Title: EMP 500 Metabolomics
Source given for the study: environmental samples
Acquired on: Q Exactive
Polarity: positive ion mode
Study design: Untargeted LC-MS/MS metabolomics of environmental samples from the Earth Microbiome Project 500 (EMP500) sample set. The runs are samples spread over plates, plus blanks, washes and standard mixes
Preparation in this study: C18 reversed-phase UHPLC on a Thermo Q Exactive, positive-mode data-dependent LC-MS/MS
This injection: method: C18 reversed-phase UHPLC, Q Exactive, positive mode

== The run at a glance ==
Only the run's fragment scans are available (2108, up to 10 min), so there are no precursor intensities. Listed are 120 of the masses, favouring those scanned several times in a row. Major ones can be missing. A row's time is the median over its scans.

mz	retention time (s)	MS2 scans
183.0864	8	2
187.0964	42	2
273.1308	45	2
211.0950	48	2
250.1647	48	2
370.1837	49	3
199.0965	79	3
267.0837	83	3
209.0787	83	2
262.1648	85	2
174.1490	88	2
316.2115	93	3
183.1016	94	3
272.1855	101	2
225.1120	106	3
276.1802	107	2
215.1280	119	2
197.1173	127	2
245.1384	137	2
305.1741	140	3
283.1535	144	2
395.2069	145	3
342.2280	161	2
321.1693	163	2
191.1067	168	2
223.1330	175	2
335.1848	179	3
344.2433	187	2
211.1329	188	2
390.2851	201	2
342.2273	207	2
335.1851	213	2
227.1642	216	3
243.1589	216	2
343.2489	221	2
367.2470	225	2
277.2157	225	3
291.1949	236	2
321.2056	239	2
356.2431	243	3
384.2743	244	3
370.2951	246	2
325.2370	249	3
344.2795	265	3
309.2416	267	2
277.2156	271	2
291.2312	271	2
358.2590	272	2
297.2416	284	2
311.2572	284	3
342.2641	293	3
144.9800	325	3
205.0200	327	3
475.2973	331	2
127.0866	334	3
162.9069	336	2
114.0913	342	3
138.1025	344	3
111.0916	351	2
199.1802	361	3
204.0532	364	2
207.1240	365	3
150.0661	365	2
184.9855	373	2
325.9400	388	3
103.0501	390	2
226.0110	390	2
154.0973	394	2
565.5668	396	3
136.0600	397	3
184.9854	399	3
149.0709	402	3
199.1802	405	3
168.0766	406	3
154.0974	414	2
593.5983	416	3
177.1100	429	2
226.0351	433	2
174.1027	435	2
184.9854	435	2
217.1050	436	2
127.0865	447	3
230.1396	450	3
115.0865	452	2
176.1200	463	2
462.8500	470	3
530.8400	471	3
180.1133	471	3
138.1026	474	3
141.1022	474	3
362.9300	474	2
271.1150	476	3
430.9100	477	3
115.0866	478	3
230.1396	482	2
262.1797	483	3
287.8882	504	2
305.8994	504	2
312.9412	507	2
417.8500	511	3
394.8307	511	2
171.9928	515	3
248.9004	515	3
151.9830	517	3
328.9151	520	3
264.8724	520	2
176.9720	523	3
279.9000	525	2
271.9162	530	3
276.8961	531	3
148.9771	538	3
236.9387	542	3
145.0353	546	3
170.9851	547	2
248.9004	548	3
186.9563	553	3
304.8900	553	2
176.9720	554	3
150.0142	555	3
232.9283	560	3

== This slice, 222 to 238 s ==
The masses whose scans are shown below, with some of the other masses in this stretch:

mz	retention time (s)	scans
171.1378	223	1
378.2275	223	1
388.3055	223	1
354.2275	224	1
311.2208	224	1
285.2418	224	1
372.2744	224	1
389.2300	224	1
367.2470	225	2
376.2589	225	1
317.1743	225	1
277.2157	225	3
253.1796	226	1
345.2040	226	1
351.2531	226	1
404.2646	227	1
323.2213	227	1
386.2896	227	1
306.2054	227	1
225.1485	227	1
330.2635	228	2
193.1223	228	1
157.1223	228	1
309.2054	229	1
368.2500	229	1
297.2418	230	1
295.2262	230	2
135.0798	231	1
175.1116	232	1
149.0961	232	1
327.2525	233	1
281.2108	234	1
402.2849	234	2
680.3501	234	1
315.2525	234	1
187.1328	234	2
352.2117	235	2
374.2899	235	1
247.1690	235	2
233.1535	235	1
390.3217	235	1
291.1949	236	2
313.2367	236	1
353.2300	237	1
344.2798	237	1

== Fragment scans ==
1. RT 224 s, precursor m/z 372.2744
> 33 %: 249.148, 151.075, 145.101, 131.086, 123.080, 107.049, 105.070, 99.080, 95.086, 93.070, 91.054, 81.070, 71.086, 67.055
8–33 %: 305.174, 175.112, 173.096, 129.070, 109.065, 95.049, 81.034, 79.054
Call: Ion C20H38NO5+, likely [M+NH4]+ of C20H34O5; structure open.
Assigned peaks: 175.112 C12H15O+; 173.096 C12H13O+; 151.075 C9H11O2+; 145.101 C11H13+; 131.086 C10H11+; 129.070 C10H9+; 123.080 C8H11O+; 109.065 C7H9O+; 107.049 C7H7O+; 105.070 C8H9+; 99.080 C6H11O+; 95.086 C7H11+; 95.049 C6H7O+; 93.070 C7H9+; 91.054 C7H7+; 81.070 C6H9+; 81.034 C5H5O+; 79.054 C6H7+; 71.086 C5H11+; 67.055 C5H7+
Candidates for C20H34O5 [M+NH4]+, with the chance of each: CCCCCC(=O)CCC1C(O)CC(=O)C1CCC(C)CC(=O)OC, p=0.05; 13,14-dihydro-15-keto Prostaglandin E1, CCCCCC(=O)CCC1C(O)CC(=O)C1CCCCCCC(=O)O, p=0.05; not listed, p=0.90

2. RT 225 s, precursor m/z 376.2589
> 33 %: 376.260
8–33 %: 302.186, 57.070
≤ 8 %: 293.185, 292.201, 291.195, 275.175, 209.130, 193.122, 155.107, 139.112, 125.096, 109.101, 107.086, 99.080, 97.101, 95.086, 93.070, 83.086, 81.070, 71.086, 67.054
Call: Tentative composition C21H34N3O3+.
Assigned peaks: 376.260 C21H34N3O3+ precursor; 302.186 C17H24N3O2+ (loss of C4H10O); 293.185 C16H25N2O3+ (loss of C5H9N); 292.201 C16H26N3O2+ (loss of C5H8O); 291.195 C18H27O3+ (loss of C3H7N3); 275.175 C16H23N2O2+; 209.130 C11H17N2O2+; 193.122 C12H17O2+; 155.107 C9H15O2+; 139.112 C9H15O+; 125.096 C8H13O+; 109.101 C8H13+; 107.086 C8H11+; 99.080 C6H11O+; 97.101 C7H13+; 95.086 C7H11+; 93.070 C7H9+; 83.086 C6H11+; 81.070 C6H9+; 71.086 C5H11+; 67.054 C5H7+; 57.070 C4H9+

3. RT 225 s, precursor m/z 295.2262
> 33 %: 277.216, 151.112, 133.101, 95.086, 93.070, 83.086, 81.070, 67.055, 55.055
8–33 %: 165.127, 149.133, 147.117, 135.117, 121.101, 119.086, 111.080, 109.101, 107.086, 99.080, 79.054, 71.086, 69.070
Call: The ion is C18H31O3+.
Assigned peaks: 277.216 C18H29O2+ (loss of H2O); 165.127 C11H17O+; 151.112 C10H15O+; 149.133 C11H17+; 147.117 C11H15+; 135.117 C10H15+; 133.101 C10H13+; 121.101 C9H13+; 119.086 C9H11+; 111.080 C7H11O+; 109.101 C8H13+; 107.086 C8H11+; 99.080 C6H11O+; 95.086 C7H11+; 93.070 C7H9+; 83.086 C6H11+; 81.070 C6H9+; 79.054 C6H7+; 71.086 C5H11+; 69.070 C5H9+; 67.055 C5H7+; 55.055 C4H7+

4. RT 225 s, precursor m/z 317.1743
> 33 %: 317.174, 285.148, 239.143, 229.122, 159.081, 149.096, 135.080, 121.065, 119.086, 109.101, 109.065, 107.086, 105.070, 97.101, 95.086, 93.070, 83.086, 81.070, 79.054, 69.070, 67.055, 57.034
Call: Ion C19H25O4+, likely [M+H]+ of C19H24O4; structure open.
Assigned peaks: 317.174 C19H25O4+ precursor; 285.148 C18H21O3+ (loss of CH4O); 239.143 C17H19O+ (loss of C2H6O3); 229.122 C15H17O2+ (loss of C4H8O2); 159.081 C11H11O+; 149.096 C10H13O+; 135.080 C9H11O+; 121.065 C8H9O+; 119.086 C9H11+; 109.101 C8H13+; 109.065 C7H9O+; 107.086 C8H11+; 105.070 C8H9+; 97.101 C7H13+; 95.086 C7H11+; 93.070 C7H9+; 83.086 C6H11+; 81.070 C6H9+; 79.054 C6H7+; 69.070 C5H9+; 67.055 C5H7+; 57.034 C3H5O+
Candidates for C19H24O4 [M+H]+, with the chance of each: C#CCC1=C(C)C(O)(C=CC(C)=CC(=O)OC)C(C)(C)CC1=O, p=0.07; COC(=O)c1ccc(C2OC(C)(C)C3CC(=O)C(C)C2C3)cc1, p=0.04; not listed, p=0.89

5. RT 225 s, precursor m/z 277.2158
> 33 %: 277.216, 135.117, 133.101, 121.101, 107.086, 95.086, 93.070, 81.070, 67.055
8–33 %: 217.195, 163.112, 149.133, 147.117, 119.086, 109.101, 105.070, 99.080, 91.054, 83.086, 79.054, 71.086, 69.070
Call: The ion is C18H29O2+.
Assigned peaks: 277.216 C18H29O2+ precursor; 217.195 C16H25+ (loss of C2H4O2); 163.112 C11H15O+; 149.133 C11H17+; 147.117 C11H15+; 135.117 C10H15+; 133.101 C10H13+; 121.101 C9H13+; 119.086 C9H11+; 109.101 C8H13+; 107.086 C8H11+; 105.070 C8H9+; 99.080 C6H11O+; 95.086 C7H11+; 93.070 C7H9+; 91.054 C7H7+; 83.086 C6H11+; 81.070 C6H9+; 79.054 C6H7+; 71.086 C5H11+; 69.070 C5H9+; 67.055 C5H7+

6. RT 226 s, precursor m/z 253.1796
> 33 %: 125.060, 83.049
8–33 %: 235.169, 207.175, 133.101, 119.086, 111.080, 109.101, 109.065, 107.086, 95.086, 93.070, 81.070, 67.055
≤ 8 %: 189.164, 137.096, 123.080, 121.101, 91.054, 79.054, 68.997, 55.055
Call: The ion is C15H25O3+.
Assigned peaks: 235.169 C15H23O2+ (loss of H2O); 207.175 C14H23O+ (loss of CH2O2); 189.164 C14H21+ (loss of CH2O2 + H2O); 137.096 C9H13O+; 133.101 C10H13+; 125.060 C7H9O2+; 123.080 C8H11O+; 121.101 C9H13+; 119.086 C9H11+; 111.080 C7H11O+; 109.101 C8H13+; 109.065 C7H9O+; 107.086 C8H11+; 95.086 C7H11+; 93.070 C7H9+; 91.054 C7H7+; 83.049 C5H7O+; 81.070 C6H9+; 79.054 C6H7+; 68.997 C3HO2+; 67.055 C5H7+; 55.055 C4H7+

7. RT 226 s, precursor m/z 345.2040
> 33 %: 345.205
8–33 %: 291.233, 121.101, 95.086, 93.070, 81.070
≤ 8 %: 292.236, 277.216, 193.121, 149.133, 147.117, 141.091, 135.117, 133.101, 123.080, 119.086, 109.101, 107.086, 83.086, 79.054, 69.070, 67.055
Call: The ion is C21H29O4+. Another ion of the same compound would help confirm this.
Assigned peaks: 345.205 C21H29O4+ precursor; 149.133 C11H17+; 147.117 C11H15+; 141.091 C8H13O2+; 135.117 C10H15+; 133.101 C10H13+; 123.080 C8H11O+; 121.101 C9H13+; 119.086 C9H11+; 109.101 C8H13+; 107.086 C8H11+; 95.086 C7H11+; 93.070 C7H9+; 83.086 C6H11+; 81.070 C6H9+; 79.054 C6H7+; 69.070 C5H9+; 67.055 C5H7+

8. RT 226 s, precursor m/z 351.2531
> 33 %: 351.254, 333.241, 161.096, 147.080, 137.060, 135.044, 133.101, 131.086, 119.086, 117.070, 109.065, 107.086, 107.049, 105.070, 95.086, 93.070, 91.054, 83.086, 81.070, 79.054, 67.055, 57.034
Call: The ion is C21H35O4+.
Assigned peaks: 351.254 C21H35O4+ precursor; 333.241 C21H33O3+ (loss of H2O); 161.096 C11H13O+; 147.080 C10H11O+; 137.060 C8H9O2+; 135.044 C8H7O2+; 133.101 C10H13+; 131.086 C10H11+; 119.086 C9H11+; 117.070 C9H9+; 109.065 C7H9O+; 107.086 C8H11+; 107.049 C7H7O+; 105.070 C8H9+; 95.086 C7H11+; 93.070 C7H9+; 91.054 C7H7+; 83.086 C6H11+; 81.070 C6H9+; 79.054 C6H7+; 67.055 C5H7+; 57.034 C3H5O+

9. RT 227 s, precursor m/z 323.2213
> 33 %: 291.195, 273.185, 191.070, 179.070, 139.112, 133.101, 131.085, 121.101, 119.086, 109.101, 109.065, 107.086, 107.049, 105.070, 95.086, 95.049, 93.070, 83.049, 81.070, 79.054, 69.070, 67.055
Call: Ion C19H31O4+, likely [M+H]+ of C19H30O4; structure open.
Assigned peaks: 291.195 C18H27O3+ (loss of CH4O); 273.185 C18H25O2+; 179.070 C10H11O3+; 139.112 C9H15O+; 133.101 C10H13+; 131.085 C10H11+; 121.101 C9H13+; 119.086 C9H11+; 109.101 C8H13+; 109.065 C7H9O+; 107.086 C8H11+; 107.049 C7H7O+; 105.070 C8H9+; 95.086 C7H11+; 95.049 C6H7O+; 93.070 C7H9+; 83.049 C5H7O+; 81.070 C6H9+; 79.054 C6H7+; 69.070 C5H9+; 67.055 C5H7+

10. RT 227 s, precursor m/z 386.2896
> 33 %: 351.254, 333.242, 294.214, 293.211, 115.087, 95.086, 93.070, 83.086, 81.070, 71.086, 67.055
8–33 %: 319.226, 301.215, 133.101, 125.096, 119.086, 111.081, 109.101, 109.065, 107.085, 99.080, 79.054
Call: Ion C21H40NO5+, likely [M+NH4]+ of C21H36O5; structure open.
Assigned peaks: 351.254 C21H35O4+ (loss of H2O + NH3); 333.242 C21H33O3+ (loss of 2 H2O + NH3); 319.226 C20H31O3+; 301.215 C20H29O2+; 293.211 C18H29O3+; 133.101 C10H13+; 125.096 C8H13O+; 119.086 C9H11+; 111.081 C7H11O+; 109.101 C8H13+; 109.065 C7H9O+; 107.085 C8H11+; 99.080 C6H11O+; 95.086 C7H11+; 93.070 C7H9+; 83.086 C6H11+; 81.070 C6H9+; 79.054 C6H7+; 71.086 C5H11+; 67.055 C5H7+
Candidates for C21H36O5 [M+NH4]+, with the chance of each: CCCCCC(O)C=CC1C(O)CC(=O)C1CCCCCCC(=O)OC, p=0.07; 15(S)-15-methyl Prostaglandin E1, CCCCCC(C)(O)C=CC1C(O)CC(=O)C1CCCCCCC(=O)O, p=0.06; not listed, p=0.87

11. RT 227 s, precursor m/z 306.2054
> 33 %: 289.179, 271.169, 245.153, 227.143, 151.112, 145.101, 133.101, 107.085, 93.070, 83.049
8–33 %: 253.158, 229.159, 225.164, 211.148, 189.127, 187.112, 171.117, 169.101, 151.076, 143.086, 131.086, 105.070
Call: Tentative composition C18H28NO3+.
Assigned peaks: 289.179 C18H25O3+ (loss of NH3); 271.169 C18H23O2+ (loss of H2O + NH3); 253.158 C18H21O+ (loss of 2 H2O + NH3); 245.153 C16H21O2+ (loss of C2H7NO); 229.159 C16H21O+ (loss of C2H7NO2); 227.143 C16H19O+; 225.164 C17H21+; 211.148 C16H19+; 189.127 C13H17O+; 187.112 C13H15O+; 171.117 C13H15+; 151.112 C10H15O+; 151.076 C9H11O2+; 145.101 C11H13+; 143.086 C11H11+; 133.101 C10H13+; 131.086 C10H11+; 107.085 C8H11+; 105.070 C8H9+; 93.070 C7H9+; 83.049 C5H7O+

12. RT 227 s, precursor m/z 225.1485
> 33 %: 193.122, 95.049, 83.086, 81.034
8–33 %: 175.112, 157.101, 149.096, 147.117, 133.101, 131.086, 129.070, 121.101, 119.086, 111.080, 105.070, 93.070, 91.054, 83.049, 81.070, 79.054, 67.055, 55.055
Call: Ion C13H21O3+, likely [M+H]+ of C13H20O3; structure open.
Assigned peaks: 193.122 C12H17O2+ (loss of CH4O); 175.112 C12H15O+; 157.101 C12H13+; 149.096 C10H13O+ (loss of C3H8O2); 147.117 C11H15+ (loss of C2H6O3); 133.101 C10H13+ (loss of C3H8O3); 131.086 C10H11+; 129.070 C10H9+; 121.101 C9H13+; 119.086 C9H11+; 111.080 C7H11O+; 105.070 C8H9+; 95.049 C6H7O+; 93.070 C7H9+; 91.054 C7H7+; 83.086 C6H11+; 83.049 C5H7O+; 81.070 C6H9+; 81.034 C5H5O+; 79.054 C6H7+; 67.055 C5H7+; 55.055 C4H7+
Candidates for C13H20O3 [M+H]+, with the chance of each: methyl 8-(furan-2-yl)octanoate, COC(=O)CCCCCCCc1ccco1, p=0.18; not listed, p=0.82

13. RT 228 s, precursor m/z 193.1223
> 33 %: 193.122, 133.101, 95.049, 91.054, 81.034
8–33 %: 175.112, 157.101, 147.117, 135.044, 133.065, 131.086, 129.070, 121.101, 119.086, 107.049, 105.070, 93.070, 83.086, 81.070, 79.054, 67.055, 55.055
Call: The ion is C12H17O2+. Possibly formed in the source.
Assigned peaks: 193.122 C12H17O2+ precursor; 175.112 C12H15O+ (loss of H2O); 157.101 C12H13+ (loss of 2 H2O); 147.117 C11H15+ (loss of CH2O2); 135.044 C8H7O2+ (loss of C4H10); 133.101 C10H13+ (loss of C2H4O2); 133.065 C9H9O+ (loss of C3H8O); 131.086 C10H11+ (loss of C2H6O2); 129.070 C10H9+; 121.101 C9H13+ (loss of C3H4O2); 119.086 C9H11+ (loss of C3H6O2); 107.049 C7H7O+ (loss of C5H10O); 105.070 C8H9+ (loss of C4H8O2); 95.049 C6H7O+ (loss of C6H10O); 93.070 C7H9+; 91.054 C7H7+; 83.086 C6H11+; 81.070 C6H9+; 81.034 C5H5O+; 79.054 C6H7+; 67.055 C5H7+; 55.055 C4H7+

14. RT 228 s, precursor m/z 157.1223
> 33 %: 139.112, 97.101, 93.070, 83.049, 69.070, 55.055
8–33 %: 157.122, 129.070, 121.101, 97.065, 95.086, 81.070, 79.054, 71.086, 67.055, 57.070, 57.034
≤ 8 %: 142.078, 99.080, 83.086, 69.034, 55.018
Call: The ion is C9H17O2+. Class: Lactones.
Assigned peaks: 157.122 C9H17O2+ precursor; 139.112 C9H15O+ (loss of H2O); 121.101 C9H13+ (loss of 2 H2O); 99.080 C6H11O+ (loss of C3H6O); 97.101 C7H13+ (loss of C2H4O2); 97.065 C6H9O+ (loss of C3H8O); 95.086 C7H11+ (loss of C2H6O2); 93.070 C7H9+; 83.086 C6H11+ (loss of C3H6O2); 83.049 C5H7O+ (loss of C4H10O); 81.070 C6H9+ (loss of C3H8O2); 79.054 C6H7+; 71.086 C5H11+ (loss of C4H6O2); 69.070 C5H9+ (loss of C4H8O2); 69.034 C4H5O+ (loss of C5H12O); 67.055 C5H7+ (loss of C4H10O2); 57.070 C4H9+; 57.034 C3H5O+; 55.055 C4H7+; 55.018 C3H3O+

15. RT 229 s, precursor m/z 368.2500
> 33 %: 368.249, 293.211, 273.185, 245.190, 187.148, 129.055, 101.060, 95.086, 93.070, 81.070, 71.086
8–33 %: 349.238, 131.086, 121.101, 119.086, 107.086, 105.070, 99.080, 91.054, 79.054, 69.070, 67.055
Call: Fragments with one fitting formula: 131.086 C10H11+, 121.101 C9H13+, 119.086 C9H11+, 107.086 C8H11+, 105.070 C8H9+, 95.086 C7H11+, 93.070 C7H9+, 91.054 C7H7+, 81.070 C6H9+, 79.054 C6H7+, 71.086 C5H11+, 69.070 C5H9+, 67.055 C5H7+. Often a marker: 91.054 (benzyl or tropylium); isomers are possible.

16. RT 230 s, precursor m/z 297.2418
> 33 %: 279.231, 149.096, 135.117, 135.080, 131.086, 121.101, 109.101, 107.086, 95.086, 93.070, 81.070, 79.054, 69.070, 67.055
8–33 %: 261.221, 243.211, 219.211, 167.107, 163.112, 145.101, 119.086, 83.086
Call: The ion is C18H33O3+.
Assigned peaks: 279.231 C18H31O2+ (loss of H2O); 261.221 C18H29O+ (loss of 2 H2O); 243.211 C18H27+ (loss of 3 H2O); 219.211 C16H27+ (loss of C2H6O3); 167.107 C10H15O2+; 163.112 C11H15O+; 149.096 C10H13O+; 145.101 C11H13+; 135.117 C10H15+; 135.080 C9H11O+; 131.086 C10H11+; 121.101 C9H13+; 119.086 C9H11+; 109.101 C8H13+; 107.086 C8H11+; 95.086 C7H11+; 93.070 C7H9+; 83.086 C6H11+; 81.070 C6H9+; 79.054 C6H7+; 69.070 C5H9+; 67.055 C5H7+

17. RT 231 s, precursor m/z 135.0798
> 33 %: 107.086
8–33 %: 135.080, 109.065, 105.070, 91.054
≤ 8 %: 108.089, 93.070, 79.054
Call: The ion is C9H11O+.
Assigned peaks: 135.080 C9H11O+ precursor; 109.065 C7H9O+ (loss of C2H2); 107.086 C8H11+ (loss of CO); 105.070 C8H9+ (loss of CH2O); 93.070 C7H9+ (loss of C2H2O); 91.054 C7H7+ (loss of C2H4O); 79.054 C6H7+ (loss of C3H4O)

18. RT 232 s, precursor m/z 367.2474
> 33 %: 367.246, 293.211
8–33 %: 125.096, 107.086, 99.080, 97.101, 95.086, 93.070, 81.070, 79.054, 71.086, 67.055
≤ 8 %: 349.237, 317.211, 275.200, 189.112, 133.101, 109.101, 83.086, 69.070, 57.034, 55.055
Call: The ion is C21H35O5+.
Assigned peaks: 367.246 C21H35O5+ precursor; 349.237 C21H33O4+ (loss of H2O); 317.211 C20H29O3+; 293.211 C18H29O3+ (loss of C3H6O2); 275.200 C18H27O2+ (loss of C3H8O3); 189.112 C9H17O4+; 133.101 C10H13+; 125.096 C8H13O+; 109.101 C8H13+; 107.086 C8H11+; 99.080 C6H11O+; 97.101 C7H13+; 95.086 C7H11+; 93.070 C7H9+; 83.086 C6H11+; 81.070 C6H9+; 79.054 C6H7+; 71.086 C5H11+; 69.070 C5H9+; 67.055 C5H7+; 57.034 C3H5O+; 55.055 C4H7+

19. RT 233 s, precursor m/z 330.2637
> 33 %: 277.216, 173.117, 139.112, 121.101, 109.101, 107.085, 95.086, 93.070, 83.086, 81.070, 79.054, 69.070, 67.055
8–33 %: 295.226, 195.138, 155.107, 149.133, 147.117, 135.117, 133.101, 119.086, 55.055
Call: Ion C18H36NO4+, likely [M+NH4]+ of C18H32O4; structure open.
Assigned peaks: 295.226 C18H31O3+ (loss of H2O + NH3); 277.216 C18H29O2+ (loss of 2 H2O + NH3); 173.117 C9H17O3+; 155.107 C9H15O2+; 149.133 C11H17+; 147.117 C11H15+; 139.112 C9H15O+; 135.117 C10H15+; 133.101 C10H13+; 121.101 C9H13+; 119.086 C9H11+; 109.101 C8H13+; 107.085 C8H11+; 95.086 C7H11+; 93.070 C7H9+; 83.086 C6H11+; 81.070 C6H9+; 79.054 C6H7+; 69.070 C5H9+; 67.055 C5H7+; 55.055 C4H7+

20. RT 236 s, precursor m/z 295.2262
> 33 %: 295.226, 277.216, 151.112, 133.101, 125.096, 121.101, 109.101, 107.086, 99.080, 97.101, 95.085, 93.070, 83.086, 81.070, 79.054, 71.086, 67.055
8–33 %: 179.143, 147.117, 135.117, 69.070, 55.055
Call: Comes out with scan 19, and the two masses fit one molecule, C18H32O4, as [M+NH4]+ there and [M+H-H2O]+ here. So this ion is probably C18H31O3+.
Assigned peaks: 295.226 C18H31O3+ precursor; 277.216 C18H29O2+ (loss of H2O); 179.143 C12H19O+; 151.112 C10H15O+; 147.117 C11H15+; 135.117 C10H15+; 133.101 C10H13+; 125.096 C8H13O+; 121.101 C9H13+; 109.101 C8H13+; 107.086 C8H11+; 99.080 C6H11O+; 97.101 C7H13+; 95.085 C7H11+; 93.070 C7H9+; 83.086 C6H11+; 81.070 C6H9+; 79.054 C6H7+; 71.086 C5H11+; 69.070 C5H9+; 67.055 C5H7+; 55.055 C4H7+

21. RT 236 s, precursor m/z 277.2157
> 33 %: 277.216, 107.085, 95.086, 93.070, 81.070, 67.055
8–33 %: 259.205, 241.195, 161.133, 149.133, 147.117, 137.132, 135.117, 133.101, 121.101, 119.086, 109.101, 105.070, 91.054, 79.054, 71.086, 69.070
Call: Comes out with scan 19, and the two masses fit one molecule, C18H32O4, as [M+NH4]+ there and [M+H-2H2O]+ here. So this ion is probably C18H29O2+.
Assigned peaks: 277.216 C18H29O2+ precursor; 259.205 C18H27O+ (loss of H2O); 241.195 C18H25+ (loss of 2 H2O); 161.133 C12H17+; 149.133 C11H17+; 147.117 C11H15+; 137.132 C10H17+; 135.117 C10H15+; 133.101 C10H13+; 121.101 C9H13+; 119.086 C9H11+; 109.101 C8H13+; 107.085 C8H11+; 105.070 C8H9+; 95.086 C7H11+; 93.070 C7H9+; 91.054 C7H7+; 81.070 C6H9+; 79.054 C6H7+; 71.086 C5H11+; 69.070 C5H9+; 67.055 C5H7+

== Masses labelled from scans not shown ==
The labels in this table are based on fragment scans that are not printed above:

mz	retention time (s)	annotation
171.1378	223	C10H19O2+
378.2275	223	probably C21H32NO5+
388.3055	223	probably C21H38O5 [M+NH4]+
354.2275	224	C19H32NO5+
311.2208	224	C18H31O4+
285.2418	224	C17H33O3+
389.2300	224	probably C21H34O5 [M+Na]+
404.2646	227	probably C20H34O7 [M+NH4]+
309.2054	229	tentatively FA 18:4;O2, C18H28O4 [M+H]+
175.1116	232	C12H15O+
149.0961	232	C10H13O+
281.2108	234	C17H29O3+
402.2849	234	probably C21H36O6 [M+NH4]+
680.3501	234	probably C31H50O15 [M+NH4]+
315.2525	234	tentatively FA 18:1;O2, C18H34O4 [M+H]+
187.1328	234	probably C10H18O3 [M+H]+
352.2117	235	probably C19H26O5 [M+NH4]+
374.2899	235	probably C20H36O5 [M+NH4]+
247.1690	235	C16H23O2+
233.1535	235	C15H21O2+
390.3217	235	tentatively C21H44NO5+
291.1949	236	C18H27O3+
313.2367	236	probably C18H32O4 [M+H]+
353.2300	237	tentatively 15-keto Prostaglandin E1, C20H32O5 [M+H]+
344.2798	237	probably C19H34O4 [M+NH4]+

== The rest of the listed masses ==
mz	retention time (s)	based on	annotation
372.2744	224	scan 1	probably C20H34O5 [M+NH4]+
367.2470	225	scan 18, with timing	probably [M+H]+ of the molecule that gives 389.2300 (C21H34O5)
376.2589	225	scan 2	tentatively C21H34N3O3+
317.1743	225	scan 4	probably C19H24O4 [M+H]+
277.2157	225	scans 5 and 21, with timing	probably [M+H-2H2O]+ of the molecule that gives 330.2635 (C18H32O4)
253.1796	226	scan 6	C15H25O3+
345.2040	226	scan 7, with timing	probably C21H29O4+, though it may just be [M+Na]+ of the molecule that gives 323.2213 (C19H30O4)
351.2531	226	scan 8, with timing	probably [M+H-H2O]+ of the molecule that gives 386.2896 (C21H36O5)
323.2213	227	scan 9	probably C19H30O4 [M+H]+
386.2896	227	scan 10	probably C21H36O5 [M+NH4]+
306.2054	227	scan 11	tentatively C18H28NO3+
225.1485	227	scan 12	probably C13H20O3 [M+H]+
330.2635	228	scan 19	probably C18H32O4 [M+NH4]+
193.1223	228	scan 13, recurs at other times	C12H17O2+ (perhaps background, or a peak's tail)
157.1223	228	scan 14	C9H17O2+
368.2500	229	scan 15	not assigned
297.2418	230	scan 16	C18H33O3+
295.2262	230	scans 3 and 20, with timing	probably [M+H-H2O]+ of the molecule that gives 330.2635 (C18H32O4)
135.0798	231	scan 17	C9H11O+
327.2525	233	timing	probably [M+H]+ of the molecule that gives 344.2798 (C19H34O4)

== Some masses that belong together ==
- At 224 s, 2 masses probably come from one molecule, C21H34O5: 389.2300 [M+Na]+ and 367.2470 [M+H]+.
- At 227 s, 2 masses probably come from one molecule, C21H36O5: 386.2896 [M+NH4]+ and 351.2531 [M+H-H2O]+.
- At 228 s, 3 masses probably come from one molecule, C18H32O4: 330.2635 [M+NH4]+, 295.2262 [M+H-H2O]+ and 277.2157 [M+H-2H2O]+.
- At 237 s, 2 masses probably come from one molecule, C19H34O4: 344.2798 [M+NH4]+ and 327.2525 [M+H]+.